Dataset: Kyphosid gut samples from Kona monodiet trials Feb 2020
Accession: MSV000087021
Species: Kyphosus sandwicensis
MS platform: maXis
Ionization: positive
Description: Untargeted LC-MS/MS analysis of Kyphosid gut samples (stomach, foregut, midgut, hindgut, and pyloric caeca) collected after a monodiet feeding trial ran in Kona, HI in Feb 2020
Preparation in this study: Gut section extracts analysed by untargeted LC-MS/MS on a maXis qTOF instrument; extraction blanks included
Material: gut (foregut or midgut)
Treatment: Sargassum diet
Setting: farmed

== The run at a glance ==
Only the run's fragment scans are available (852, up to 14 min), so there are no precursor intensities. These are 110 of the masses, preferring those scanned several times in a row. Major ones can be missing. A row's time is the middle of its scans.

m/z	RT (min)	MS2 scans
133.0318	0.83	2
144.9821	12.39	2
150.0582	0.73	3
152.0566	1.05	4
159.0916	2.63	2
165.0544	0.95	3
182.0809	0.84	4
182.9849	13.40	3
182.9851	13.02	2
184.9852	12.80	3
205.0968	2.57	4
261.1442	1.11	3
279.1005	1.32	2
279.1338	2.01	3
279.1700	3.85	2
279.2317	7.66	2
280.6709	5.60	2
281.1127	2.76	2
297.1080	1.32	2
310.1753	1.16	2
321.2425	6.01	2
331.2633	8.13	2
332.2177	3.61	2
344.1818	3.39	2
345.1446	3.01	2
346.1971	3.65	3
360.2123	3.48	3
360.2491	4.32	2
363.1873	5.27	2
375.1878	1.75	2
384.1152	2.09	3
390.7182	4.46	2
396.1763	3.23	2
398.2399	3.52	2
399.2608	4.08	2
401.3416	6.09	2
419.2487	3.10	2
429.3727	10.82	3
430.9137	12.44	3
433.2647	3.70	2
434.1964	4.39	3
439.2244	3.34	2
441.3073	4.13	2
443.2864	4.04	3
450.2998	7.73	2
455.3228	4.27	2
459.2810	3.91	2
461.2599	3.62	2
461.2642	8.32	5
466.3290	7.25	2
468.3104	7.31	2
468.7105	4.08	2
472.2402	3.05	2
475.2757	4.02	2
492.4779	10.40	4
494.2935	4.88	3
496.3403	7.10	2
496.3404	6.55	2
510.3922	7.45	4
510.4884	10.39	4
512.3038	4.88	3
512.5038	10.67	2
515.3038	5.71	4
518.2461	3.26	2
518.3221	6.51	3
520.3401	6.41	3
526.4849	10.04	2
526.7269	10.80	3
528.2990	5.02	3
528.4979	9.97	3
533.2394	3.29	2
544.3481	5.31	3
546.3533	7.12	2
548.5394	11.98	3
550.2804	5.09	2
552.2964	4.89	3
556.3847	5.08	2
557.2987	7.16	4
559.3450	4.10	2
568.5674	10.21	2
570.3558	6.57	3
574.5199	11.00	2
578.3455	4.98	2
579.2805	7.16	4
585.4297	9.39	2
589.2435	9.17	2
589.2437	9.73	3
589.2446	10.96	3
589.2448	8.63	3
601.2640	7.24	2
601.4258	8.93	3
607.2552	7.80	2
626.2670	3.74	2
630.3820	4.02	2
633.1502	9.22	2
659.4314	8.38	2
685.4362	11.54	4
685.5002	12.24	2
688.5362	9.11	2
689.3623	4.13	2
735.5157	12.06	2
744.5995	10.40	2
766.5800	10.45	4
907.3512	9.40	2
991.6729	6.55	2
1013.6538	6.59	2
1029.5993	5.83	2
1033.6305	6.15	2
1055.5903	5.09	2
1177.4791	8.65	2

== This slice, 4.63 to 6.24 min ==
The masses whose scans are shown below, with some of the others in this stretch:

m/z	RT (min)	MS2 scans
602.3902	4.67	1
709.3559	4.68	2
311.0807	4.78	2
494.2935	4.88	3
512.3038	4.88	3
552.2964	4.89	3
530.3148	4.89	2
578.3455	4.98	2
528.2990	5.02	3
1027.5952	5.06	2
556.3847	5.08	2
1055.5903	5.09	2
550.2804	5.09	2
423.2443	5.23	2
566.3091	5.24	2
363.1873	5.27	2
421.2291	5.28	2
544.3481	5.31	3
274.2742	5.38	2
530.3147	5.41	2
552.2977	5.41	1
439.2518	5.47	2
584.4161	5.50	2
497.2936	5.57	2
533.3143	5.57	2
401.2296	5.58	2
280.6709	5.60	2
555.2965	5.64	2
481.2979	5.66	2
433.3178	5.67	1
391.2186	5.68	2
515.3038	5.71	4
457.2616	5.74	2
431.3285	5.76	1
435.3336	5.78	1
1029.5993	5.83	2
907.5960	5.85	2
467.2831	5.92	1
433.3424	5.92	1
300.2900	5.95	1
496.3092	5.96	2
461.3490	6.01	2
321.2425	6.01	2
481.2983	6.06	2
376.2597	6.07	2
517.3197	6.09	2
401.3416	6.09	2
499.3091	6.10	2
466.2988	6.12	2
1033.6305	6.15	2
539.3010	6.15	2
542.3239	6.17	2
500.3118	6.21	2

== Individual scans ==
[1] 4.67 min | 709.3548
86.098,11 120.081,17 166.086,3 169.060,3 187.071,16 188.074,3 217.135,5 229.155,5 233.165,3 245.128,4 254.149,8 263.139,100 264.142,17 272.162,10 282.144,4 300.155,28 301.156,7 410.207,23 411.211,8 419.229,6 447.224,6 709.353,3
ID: C36H49N6O9+; most likely C36H48N6O9 as [M+H]+. No structure assigned. Class: Polypeptides.
Assigned peaks: m/z 120.081 C8H10N+; m/z 187.071 C7H11N2O4+; m/z 229.155 C11H21N2O3+; m/z 263.139 C14H19N2O3+; m/z 410.207 C23H28N3O4+; m/z 447.224 C22H31N4O6+; m/z 709.353 C36H49N6O9+ (precursor)

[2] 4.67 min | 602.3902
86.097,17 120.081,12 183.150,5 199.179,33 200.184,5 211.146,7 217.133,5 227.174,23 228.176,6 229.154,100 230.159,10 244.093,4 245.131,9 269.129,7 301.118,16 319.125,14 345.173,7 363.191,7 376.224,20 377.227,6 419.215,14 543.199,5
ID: C32H52N5O6+; most likely C32H51N5O6 as [M+H]+. No structure assigned. Class: Polypeptides.
Assigned peaks: m/z 86.097 C5H12N+; m/z 120.081 C8H10N+; m/z 183.150 C10H19N2O+; m/z 217.133 C13H17N2O+; m/z 244.093 C9H14N3O5+; m/z 269.129 C16H17N2O2+; m/z 301.118 C16H17N2O4+; m/z 376.224 C20H30N3O4+; m/z 419.215 C20H29N5O5+•

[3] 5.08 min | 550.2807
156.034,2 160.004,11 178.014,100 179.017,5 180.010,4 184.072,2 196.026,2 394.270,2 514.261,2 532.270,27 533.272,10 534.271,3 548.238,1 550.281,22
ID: C27H45NNaO7S+; most likely C27H45NO7S as [M+Na]+. No structure assigned. Class: Steroids and steroid derivatives.
Possible structures for C27H45NO7S [M+Na]+ (probability): CC(CCC(=O)NC(CO)CS(=O)(=O)O)C1CCC2C3C(O)CC4CC(=O)CCC4(C)C3CCC12C (in silico) 14%; none of these 86%
Assigned peaks: m/z 532.270 C27H43NNaO6S+ loss of H2O; m/z 550.281 C27H45NNaO7S+ (precursor)

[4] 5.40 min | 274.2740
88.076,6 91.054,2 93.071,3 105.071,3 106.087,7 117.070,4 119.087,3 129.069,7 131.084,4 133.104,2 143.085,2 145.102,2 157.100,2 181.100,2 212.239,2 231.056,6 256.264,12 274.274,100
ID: Composition C16H36NO2+; not identified further.

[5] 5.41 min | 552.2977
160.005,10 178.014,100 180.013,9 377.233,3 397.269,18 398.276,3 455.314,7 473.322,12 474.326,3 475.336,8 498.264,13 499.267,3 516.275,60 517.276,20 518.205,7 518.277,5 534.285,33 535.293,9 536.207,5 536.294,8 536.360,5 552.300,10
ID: C27H47NNaO7S+; most likely C27H47NO7S as [M+Na]+. No structure assigned. Class: Steroids and steroid derivatives.
Possible structures for C27H47NO7S [M+Na]+ (probability): CC(CCC(=O)NC(CO)CS(=O)(=O)O)C1CCC2C3CCC4CC(O)CCC4(C)C3CC(O)C12C 21%; CC(CCC(=O)NC(CO)CS(=O)(=O)O)C1CCC2C3C(O)CC4CC(O)CCC4(C)C3CCC12C (in silico) 11%; none of these 68%
Assigned peaks: m/z 160.005 C3H7NNaO3S+; m/z 455.314 C27H44NaO4+ loss of H3NO3S; m/z 473.322 C27H46NaO5+ loss of HNO2S; m/z 534.285 C27H45NNaO6S+ loss of H2O; m/z 552.300 C27H47NNaO7S+ (precursor)

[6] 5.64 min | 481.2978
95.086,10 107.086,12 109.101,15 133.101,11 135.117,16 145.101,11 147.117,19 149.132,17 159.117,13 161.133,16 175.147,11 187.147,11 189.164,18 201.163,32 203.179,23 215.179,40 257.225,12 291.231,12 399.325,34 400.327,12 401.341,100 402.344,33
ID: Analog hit: CARP toxin | CC(CCCC(CO)COS(=O)(=O)O)C1CCC2C3C(O)CC4CC(O)CCC4(C)C3CC(O)C12C | [M+H-2H2O]+ | delta -15.9949 | -O. Ion formula C27H45O5S+. The link is tentative.
Assigned peaks: m/z 95.086 C7H11+; m/z 107.086 C8H11+; m/z 109.101 C8H13+; m/z 133.101 C10H13+; m/z 135.117 C10H15+; m/z 145.101 C11H13+; m/z 147.117 C11H15+; m/z 149.132 C11H17+; m/z 159.117 C12H15+; m/z 161.133 C12H17+; m/z 175.147 C13H19+; m/z 201.163 C15H21+; m/z 215.179 C16H23+; m/z 291.231 C19H31O2+; m/z 399.325 C27H43O2+ loss of H2O3S; m/z 401.341 C27H45O2+ loss of SO3

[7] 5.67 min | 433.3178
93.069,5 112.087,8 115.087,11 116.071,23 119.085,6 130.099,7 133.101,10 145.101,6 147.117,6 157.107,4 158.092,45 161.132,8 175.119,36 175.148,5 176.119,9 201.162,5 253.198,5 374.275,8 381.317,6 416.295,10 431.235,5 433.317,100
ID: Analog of FA 18:3 amide of arginine; mass difference -2.0157, -H2. Ion C24H41N4O3+, neutral C24H40N4O3. The link is tentative.
Assigned peaks: m/z 93.069 C7H9+; m/z 112.087 C5H10N3+; m/z 115.087 C5H11N2O+; m/z 116.071 C5H10NO2+; m/z 119.085 C9H11+; m/z 133.101 C10H13+; m/z 145.101 C11H13+; m/z 147.117 C11H15+; m/z 158.092 C6H12N3O2+; m/z 175.119 C6H15N4O2+; m/z 175.148 C13H19+; m/z 176.119 C10H14N3+; m/z 433.317 C24H41N4O3+ (precursor)

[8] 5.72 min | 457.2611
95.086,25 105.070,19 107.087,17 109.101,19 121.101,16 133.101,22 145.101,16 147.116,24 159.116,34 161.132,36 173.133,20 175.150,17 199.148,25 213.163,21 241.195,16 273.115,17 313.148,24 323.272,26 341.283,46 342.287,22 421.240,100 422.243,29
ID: Composition C24H41O6S+; not identified further. Class: Steroids and steroid derivatives.
Possible structures for C24H42O7S [M+H-H2O]+ (probability): Petromyzonol sulfate, CC(CCCOS(=O)(=O)O)C1CCC2C3C(O)CC4CC(O)CCC4(C)C3CC(O)C12C 26%; none of these 74%
Assigned peaks: m/z 95.086 C7H11+; m/z 105.070 C8H9+; m/z 107.087 C8H11+; m/z 109.101 C8H13+; m/z 121.101 C9H13+; m/z 133.101 C10H13+; m/z 145.101 C11H13+; m/z 159.116 C12H15+; m/z 161.132 C12H17+; m/z 173.133 C13H17+; m/z 199.148 C15H19+; m/z 241.195 C18H25+; m/z 273.115 C13H21O4S+; m/z 313.148 C16H25O4S+; m/z 421.240 C24H37O4S+ loss of 2 H2O

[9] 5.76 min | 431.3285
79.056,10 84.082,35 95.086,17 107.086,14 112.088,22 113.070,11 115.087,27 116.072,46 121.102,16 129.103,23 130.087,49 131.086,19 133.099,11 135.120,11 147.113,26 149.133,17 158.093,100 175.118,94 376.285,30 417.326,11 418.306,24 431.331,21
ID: Best ion formula, uncertain: C26H43N2O3+.
Assigned peaks: m/z 95.086 C7H11+; m/z 107.086 C8H11+; m/z 113.070 C5H9N2O+; m/z 115.087 C5H11N2O+; m/z 116.072 C5H10NO2+; m/z 121.102 C9H13+; m/z 129.103 C6H13N2O+; m/z 130.087 C6H12NO2+; m/z 131.086 C10H11+; m/z 147.113 C6H15N2O2+; m/z 149.133 C11H17+; m/z 376.285 C23H38NO3+ loss of C3H5N; m/z 431.331 C26H43N2O3+ (precursor)

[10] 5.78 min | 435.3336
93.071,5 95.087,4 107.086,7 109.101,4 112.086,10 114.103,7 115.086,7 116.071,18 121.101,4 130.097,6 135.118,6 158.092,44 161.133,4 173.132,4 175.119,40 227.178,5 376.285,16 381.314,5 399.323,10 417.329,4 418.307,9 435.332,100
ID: C24H43N4O3+; most likely C24H42N4O3 as [M+H]+. No structure assigned. Class: Carboxylic acids and derivatives.
Assigned peaks: m/z 107.086 C8H11+; m/z 109.101 C8H13+; m/z 112.086 C5H10N3+; m/z 114.103 C5H12N3+; m/z 115.086 C5H11N2O+; m/z 116.071 C5H10NO2+; m/z 121.101 C9H13+; m/z 130.097 C5H12N3O+; m/z 135.118 C10H15+; m/z 158.092 C6H12N3O2+; m/z 161.133 C12H17+; m/z 173.132 C13H17+; m/z 175.119 C6H15N4O2+; m/z 376.285 C23H38NO3+ loss of CH5N3; m/z 418.307 C24H40N3O3+ loss of NH3; m/z 435.332 C24H43N4O3+ (precursor)

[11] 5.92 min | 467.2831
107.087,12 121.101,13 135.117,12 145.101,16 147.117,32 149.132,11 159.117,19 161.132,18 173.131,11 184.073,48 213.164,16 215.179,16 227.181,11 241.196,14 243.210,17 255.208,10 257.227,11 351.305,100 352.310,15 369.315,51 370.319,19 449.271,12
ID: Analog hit: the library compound | CC(CCCC(C)(O)COS(=O)(=O)O)C1CCC2C3C(O)CC4CC(O)CCC4(C)C3CC(O)C12C | [M+H-2H2O]+ | delta -30.0106 | -CH2O. That gives C26H43O5S+. The link is tentative.
Assigned peaks: m/z 121.101 C9H13+; m/z 135.117 C10H15+; m/z 145.101 C11H13+; m/z 147.117 C11H15+; m/z 149.132 C11H17+; m/z 159.117 C12H15+; m/z 161.132 C12H17+; m/z 213.164 C16H21+; m/z 215.179 C16H23+; m/z 241.196 C18H25+; m/z 257.227 C19H29+; m/z 369.315 C26H41O+ loss of H2O4S; m/z 449.271 C26H41O4S+ loss of H2O

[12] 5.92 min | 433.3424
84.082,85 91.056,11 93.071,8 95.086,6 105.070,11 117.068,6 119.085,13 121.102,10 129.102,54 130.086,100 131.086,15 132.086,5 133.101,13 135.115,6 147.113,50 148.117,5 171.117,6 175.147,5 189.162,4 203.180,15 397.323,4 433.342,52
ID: Lipid FA 20:4 amide of lysine (C26H44N2O3, [M+H]+); chains and positions are not fixed.
Assigned peaks: m/z 84.082 C5H10N+; m/z 95.086 C7H11+; m/z 105.070 C8H9+; m/z 119.085 C9H11+; m/z 129.102 C6H13N2O+; m/z 130.086 C6H12NO2+; m/z 133.101 C10H13+; m/z 147.113 C6H15N2O2+; m/z 171.117 C13H15+; m/z 203.180 C15H23+; m/z 397.323 C26H41N2O+ loss of 2 H2O; m/z 433.342 C26H45N2O3+ (precursor)

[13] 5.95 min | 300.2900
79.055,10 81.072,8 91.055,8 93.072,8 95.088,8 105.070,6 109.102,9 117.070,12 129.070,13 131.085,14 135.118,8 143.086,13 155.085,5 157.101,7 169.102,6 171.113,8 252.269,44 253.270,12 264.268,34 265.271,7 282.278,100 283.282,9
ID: C18H38NO2+; most likely C18H37NO2 as [M+H]+. No structure assigned.
Assigned peaks: m/z 79.055 C6H7+; m/z 91.055 C7H7+; m/z 105.070 C8H9+; m/z 109.102 C8H13+; m/z 252.269 C17H34N+ loss of CH4O2; m/z 264.268 C18H34N+ loss of 2 H2O; m/z 282.278 C18H36NO+ loss of H2O

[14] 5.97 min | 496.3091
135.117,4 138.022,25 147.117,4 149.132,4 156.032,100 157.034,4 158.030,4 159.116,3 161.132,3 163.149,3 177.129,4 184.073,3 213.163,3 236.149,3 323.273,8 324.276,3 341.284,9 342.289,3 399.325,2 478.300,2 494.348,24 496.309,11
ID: Composition C27H46NO5S+; not identified further. Class: Steroids and steroid derivatives.
Assigned peaks: m/z 138.022 C3H8NO3S+; m/z 156.032 C3H10NO4S+; m/z 323.273 C24H35+; m/z 341.284 C24H37O+; m/z 496.309 C27H46NO5S+ (precursor)

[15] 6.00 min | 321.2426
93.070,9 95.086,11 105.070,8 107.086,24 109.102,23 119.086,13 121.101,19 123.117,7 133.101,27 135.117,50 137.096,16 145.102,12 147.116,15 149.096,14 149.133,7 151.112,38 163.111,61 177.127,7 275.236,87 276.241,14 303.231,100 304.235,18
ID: [M+H]+ of C20H32O3; a weak lead is 12,15-Epoxy-13,14-dimethyloctadeca-12,14,16-trienoic acid, CC=Cc1oc(CCCCCCCCCCC(=O)O)c(C)c1C or something close to it.
Assigned peaks: m/z 93.070 C7H9+; m/z 95.086 C7H11+; m/z 105.070 C8H9+; m/z 107.086 C8H11+; m/z 109.102 C8H13+; m/z 119.086 C9H11+; m/z 121.101 C9H13+; m/z 123.117 C9H15+; m/z 133.101 C10H13+; m/z 135.117 C10H15+; m/z 137.096 C9H13O+; m/z 145.102 C11H13+; m/z 147.116 C11H15+; m/z 149.096 C10H13O+; m/z 149.133 C11H17+; m/z 151.112 C10H15O+; m/z 163.111 C11H15O+; m/z 275.236 C19H31O+ loss of CH2O2; m/z 303.231 C20H31O2+ loss of H2O

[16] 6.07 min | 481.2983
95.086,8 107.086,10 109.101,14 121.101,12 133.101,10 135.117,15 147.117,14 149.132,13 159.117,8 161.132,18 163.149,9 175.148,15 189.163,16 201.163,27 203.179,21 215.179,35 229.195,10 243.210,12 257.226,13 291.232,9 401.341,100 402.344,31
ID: C27H45O5S+; most likely C27H48O7S as [M+H-2H2O]+. No structure assigned. Class: Steroids and steroid derivatives.
Assigned peaks: m/z 95.086 C7H11+; m/z 107.086 C8H11+; m/z 109.101 C8H13+; m/z 121.101 C9H13+; m/z 133.101 C10H13+; m/z 135.117 C10H15+; m/z 147.117 C11H15+; m/z 149.132 C11H17+; m/z 159.117 C12H15+; m/z 161.132 C12H17+; m/z 163.149 C12H19+; m/z 175.148 C13H19+; m/z 189.163 C14H21+; m/z 201.163 C15H21+; m/z 203.179 C15H23+; m/z 215.179 C16H23+; m/z 229.195 C17H25+; m/z 243.210 C18H27+; m/z 257.226 C19H29+; m/z 291.232 C19H31O2+; m/z 401.341 C27H45O2+ loss of SO3

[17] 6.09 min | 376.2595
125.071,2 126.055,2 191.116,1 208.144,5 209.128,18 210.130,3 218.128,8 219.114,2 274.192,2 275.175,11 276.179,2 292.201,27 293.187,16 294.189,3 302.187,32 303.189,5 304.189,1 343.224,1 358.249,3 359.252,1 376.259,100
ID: Likely CC(C)(C)C(=O)Nc1cc(NC(=O)C(C)(C)C)cc(NC(=O)C(C)(C)C)c1 (C21H33N3O3, [M+H]+). Class: Benzene and substituted derivatives.
Possible structures for C21H33N3O3 [M+H]+ (probability): CC(C)(C)C(=O)Nc1cc(NC(=O)C(C)(C)C)cc(NC(=O)C(C)(C)C)c1 71%; none of these 29%
Assigned peaks: m/z 125.071 C6H9N2O+; m/z 126.055 C6H8NO2+; m/z 208.144 C11H18N3O+; m/z 209.128 C11H17N2O2+; m/z 218.128 C12H16N3O+; m/z 219.114 C12H15N2O2+; m/z 274.192 C16H24N3O+; m/z 275.175 C16H23N2O2+ from *c1cc(NC(=O)C(C)(C)C)cc(NC(=O)C(C)(C)C)c1; m/z 292.201 C16H26N3O2+ from *Nc1cc(NC(=O)C(C)(C)C)cc(NC(=O)C(C)(C)C)c1; m/z 293.187 C16H25N2O3+ loss of C5H9N; m/z 302.187 C17H24N3O2+ loss of C4H10O; m/z 358.249 C21H32N3O2+ loss of H2O; m/z 376.259 C21H34N3O3+ (precursor)

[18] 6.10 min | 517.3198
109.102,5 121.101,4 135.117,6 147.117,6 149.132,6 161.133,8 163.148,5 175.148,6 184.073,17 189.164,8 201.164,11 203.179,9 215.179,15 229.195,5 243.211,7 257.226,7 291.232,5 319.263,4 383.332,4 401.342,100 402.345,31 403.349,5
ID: Appears at about the same time as scan 16, and the two masses fit one molecule, C27H48O7S, as [M+H-2H2O]+ there and [M+H]+ here. That would make the ion C27H49O7S+.

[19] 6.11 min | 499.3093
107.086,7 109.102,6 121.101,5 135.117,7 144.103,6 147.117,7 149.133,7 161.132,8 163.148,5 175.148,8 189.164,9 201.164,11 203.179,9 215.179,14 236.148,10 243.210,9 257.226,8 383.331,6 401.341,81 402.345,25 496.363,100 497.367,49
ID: Appears at about the same time as scan 16, and together they fit one molecule, C27H48O7S, as [M+H-2H2O]+ there and [M+H-H2O]+ here. The ion is then C27H47O6S+.

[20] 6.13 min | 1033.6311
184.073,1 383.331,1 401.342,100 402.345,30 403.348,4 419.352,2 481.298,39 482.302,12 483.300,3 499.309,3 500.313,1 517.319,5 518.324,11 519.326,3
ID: Best ion formula, uncertain: C54H97O14S2+. Class: Steroids and steroid derivatives.
Assigned peaks: m/z 401.342 C27H45O2+; m/z 481.298 C27H45O5S+

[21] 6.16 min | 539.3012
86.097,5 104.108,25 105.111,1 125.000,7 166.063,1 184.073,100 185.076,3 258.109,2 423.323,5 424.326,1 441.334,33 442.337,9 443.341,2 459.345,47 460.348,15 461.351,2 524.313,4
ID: Mass differences fit SO3 to 459.345. By mass alone: 104.108 C5H14NO+. Commonly read as 104.108 (choline), though other structures fit.

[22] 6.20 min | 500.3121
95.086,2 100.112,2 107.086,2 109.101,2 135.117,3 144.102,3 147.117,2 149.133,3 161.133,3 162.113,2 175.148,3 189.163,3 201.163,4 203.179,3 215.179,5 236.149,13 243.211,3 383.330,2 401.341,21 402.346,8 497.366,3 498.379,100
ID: Best ion formula, uncertain: C27H47O6S+. What was isolated is the M+1 isotope of that ion.

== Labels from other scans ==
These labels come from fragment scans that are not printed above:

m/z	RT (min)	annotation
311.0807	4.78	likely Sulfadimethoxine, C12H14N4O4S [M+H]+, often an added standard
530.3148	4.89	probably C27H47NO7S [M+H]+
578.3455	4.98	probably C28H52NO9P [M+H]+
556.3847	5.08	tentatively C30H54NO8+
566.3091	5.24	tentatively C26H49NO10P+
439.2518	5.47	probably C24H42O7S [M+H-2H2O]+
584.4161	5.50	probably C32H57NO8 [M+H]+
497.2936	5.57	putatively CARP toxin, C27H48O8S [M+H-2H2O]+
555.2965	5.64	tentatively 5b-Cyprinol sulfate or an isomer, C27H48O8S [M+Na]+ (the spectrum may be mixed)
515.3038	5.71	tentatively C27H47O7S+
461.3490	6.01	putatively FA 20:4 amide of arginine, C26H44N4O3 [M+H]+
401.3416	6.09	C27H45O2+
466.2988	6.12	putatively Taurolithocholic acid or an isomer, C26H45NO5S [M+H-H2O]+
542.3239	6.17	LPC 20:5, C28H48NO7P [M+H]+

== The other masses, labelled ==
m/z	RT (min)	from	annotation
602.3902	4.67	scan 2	probably C32H51N5O6 [M+H]+
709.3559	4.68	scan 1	probably C36H48N6O9 [M+H]+
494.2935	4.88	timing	probably [M+H-2H2O]+ of the molecule that gives 530.3148 (C27H47NO7S)
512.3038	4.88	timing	probably [M+H-H2O]+ of the molecule that gives 530.3148 (C27H47NO7S)
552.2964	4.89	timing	probably [M+Na]+ of the molecule that gives 530.3148 (C27H47NO7S)
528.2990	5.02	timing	probably [M+H]+ of the molecule that gives 550.2804 (C27H45NO7S)
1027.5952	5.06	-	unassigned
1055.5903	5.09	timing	probably [2M+H]+ of the molecule that gives 550.2804 (C27H45NO7S)
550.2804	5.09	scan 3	probably C27H45NO7S [M+Na]+
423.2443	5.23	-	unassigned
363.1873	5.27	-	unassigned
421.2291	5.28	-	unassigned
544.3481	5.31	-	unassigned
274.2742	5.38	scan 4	probably C16H36NO2+
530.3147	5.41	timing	probably [M+H]+ of the molecule that gives 552.2977 (C27H47NO7S)
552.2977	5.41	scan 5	probably C27H47NO7S [M+Na]+
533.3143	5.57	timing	probably [M+H]+ of the molecule that gives 497.2936 (putatively CARP toxin)
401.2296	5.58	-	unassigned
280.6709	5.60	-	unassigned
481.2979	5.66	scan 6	C27H45O5S+
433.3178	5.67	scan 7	C24H41N4O3+
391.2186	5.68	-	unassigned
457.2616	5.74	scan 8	C24H41O6S+
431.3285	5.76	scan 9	tentatively C26H43N2O3+
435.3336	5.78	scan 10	probably C24H42N4O3 [M+H]+
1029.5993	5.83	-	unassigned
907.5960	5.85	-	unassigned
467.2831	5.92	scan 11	C26H43O5S+
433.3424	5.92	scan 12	FA 20:4 amide of lysine, C26H44N2O3 [M+H]+
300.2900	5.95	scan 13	probably C18H37NO2 [M+H]+
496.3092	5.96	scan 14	C27H46NO5S+
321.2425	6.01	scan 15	tentatively 12,15-Epoxy-13,14-dimethyloctadeca-12,14,16-trienoic acid or an isomer, C20H32O3 [M+H]+
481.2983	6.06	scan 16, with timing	probably [M+H-2H2O]+ of the molecule that gives 517.3197 (C27H48O7S)
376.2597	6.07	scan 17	likely CC(C)(C)C(=O)Nc1cc(NC(=O)C(C)(C)C)cc(NC(=O)C(C)(C)C)c1, C21H33N3O3 [M+H]+, usually a lab contaminant
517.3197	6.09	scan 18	probably C27H48O7S [M+H]+
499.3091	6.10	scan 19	probably C27H47O6S+ (the spectrum may be mixed)
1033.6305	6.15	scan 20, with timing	probably [2M+H]+ of the molecule that gives 517.3197 (C27H48O7S)
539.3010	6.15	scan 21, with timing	probably [M+Na]+ of the molecule that gives 517.3197 (C27H48O7S)
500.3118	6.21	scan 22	perhaps an isotope peak of C27H47O6S+

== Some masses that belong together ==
- At 4.89 min, 4 masses probably come from one molecule, C27H47NO7S: 530.3148 [M+H]+, 552.2964 [M+Na]+, 512.3038 [M+H-H2O]+ and 494.2935 [M+H-2H2O]+.
- At 5.09 min, 3 masses probably come from one molecule, C27H45NO7S: 550.2804 [M+Na]+, 528.2990 [M+H]+ and 1055.5903 [2M+H]+.
- At 5.41 min, 2 masses probably come from one molecule, C27H47NO7S: 552.2977 [M+Na]+ and 530.3147 [M+H]+.
- At 5.57 min, 2 masses probably come from one molecule, putatively CARP toxin (C27H48O8S): 497.2936 [M+H-2H2O]+ and 533.3143 [M+H]+.
- At 6.09 min, 4 masses probably come from one molecule, C27H48O7S: 517.3197 [M+H]+, 539.3010 [M+Na]+, 481.2983 [M+H-2H2O]+ and 1033.6305 [2M+H]+.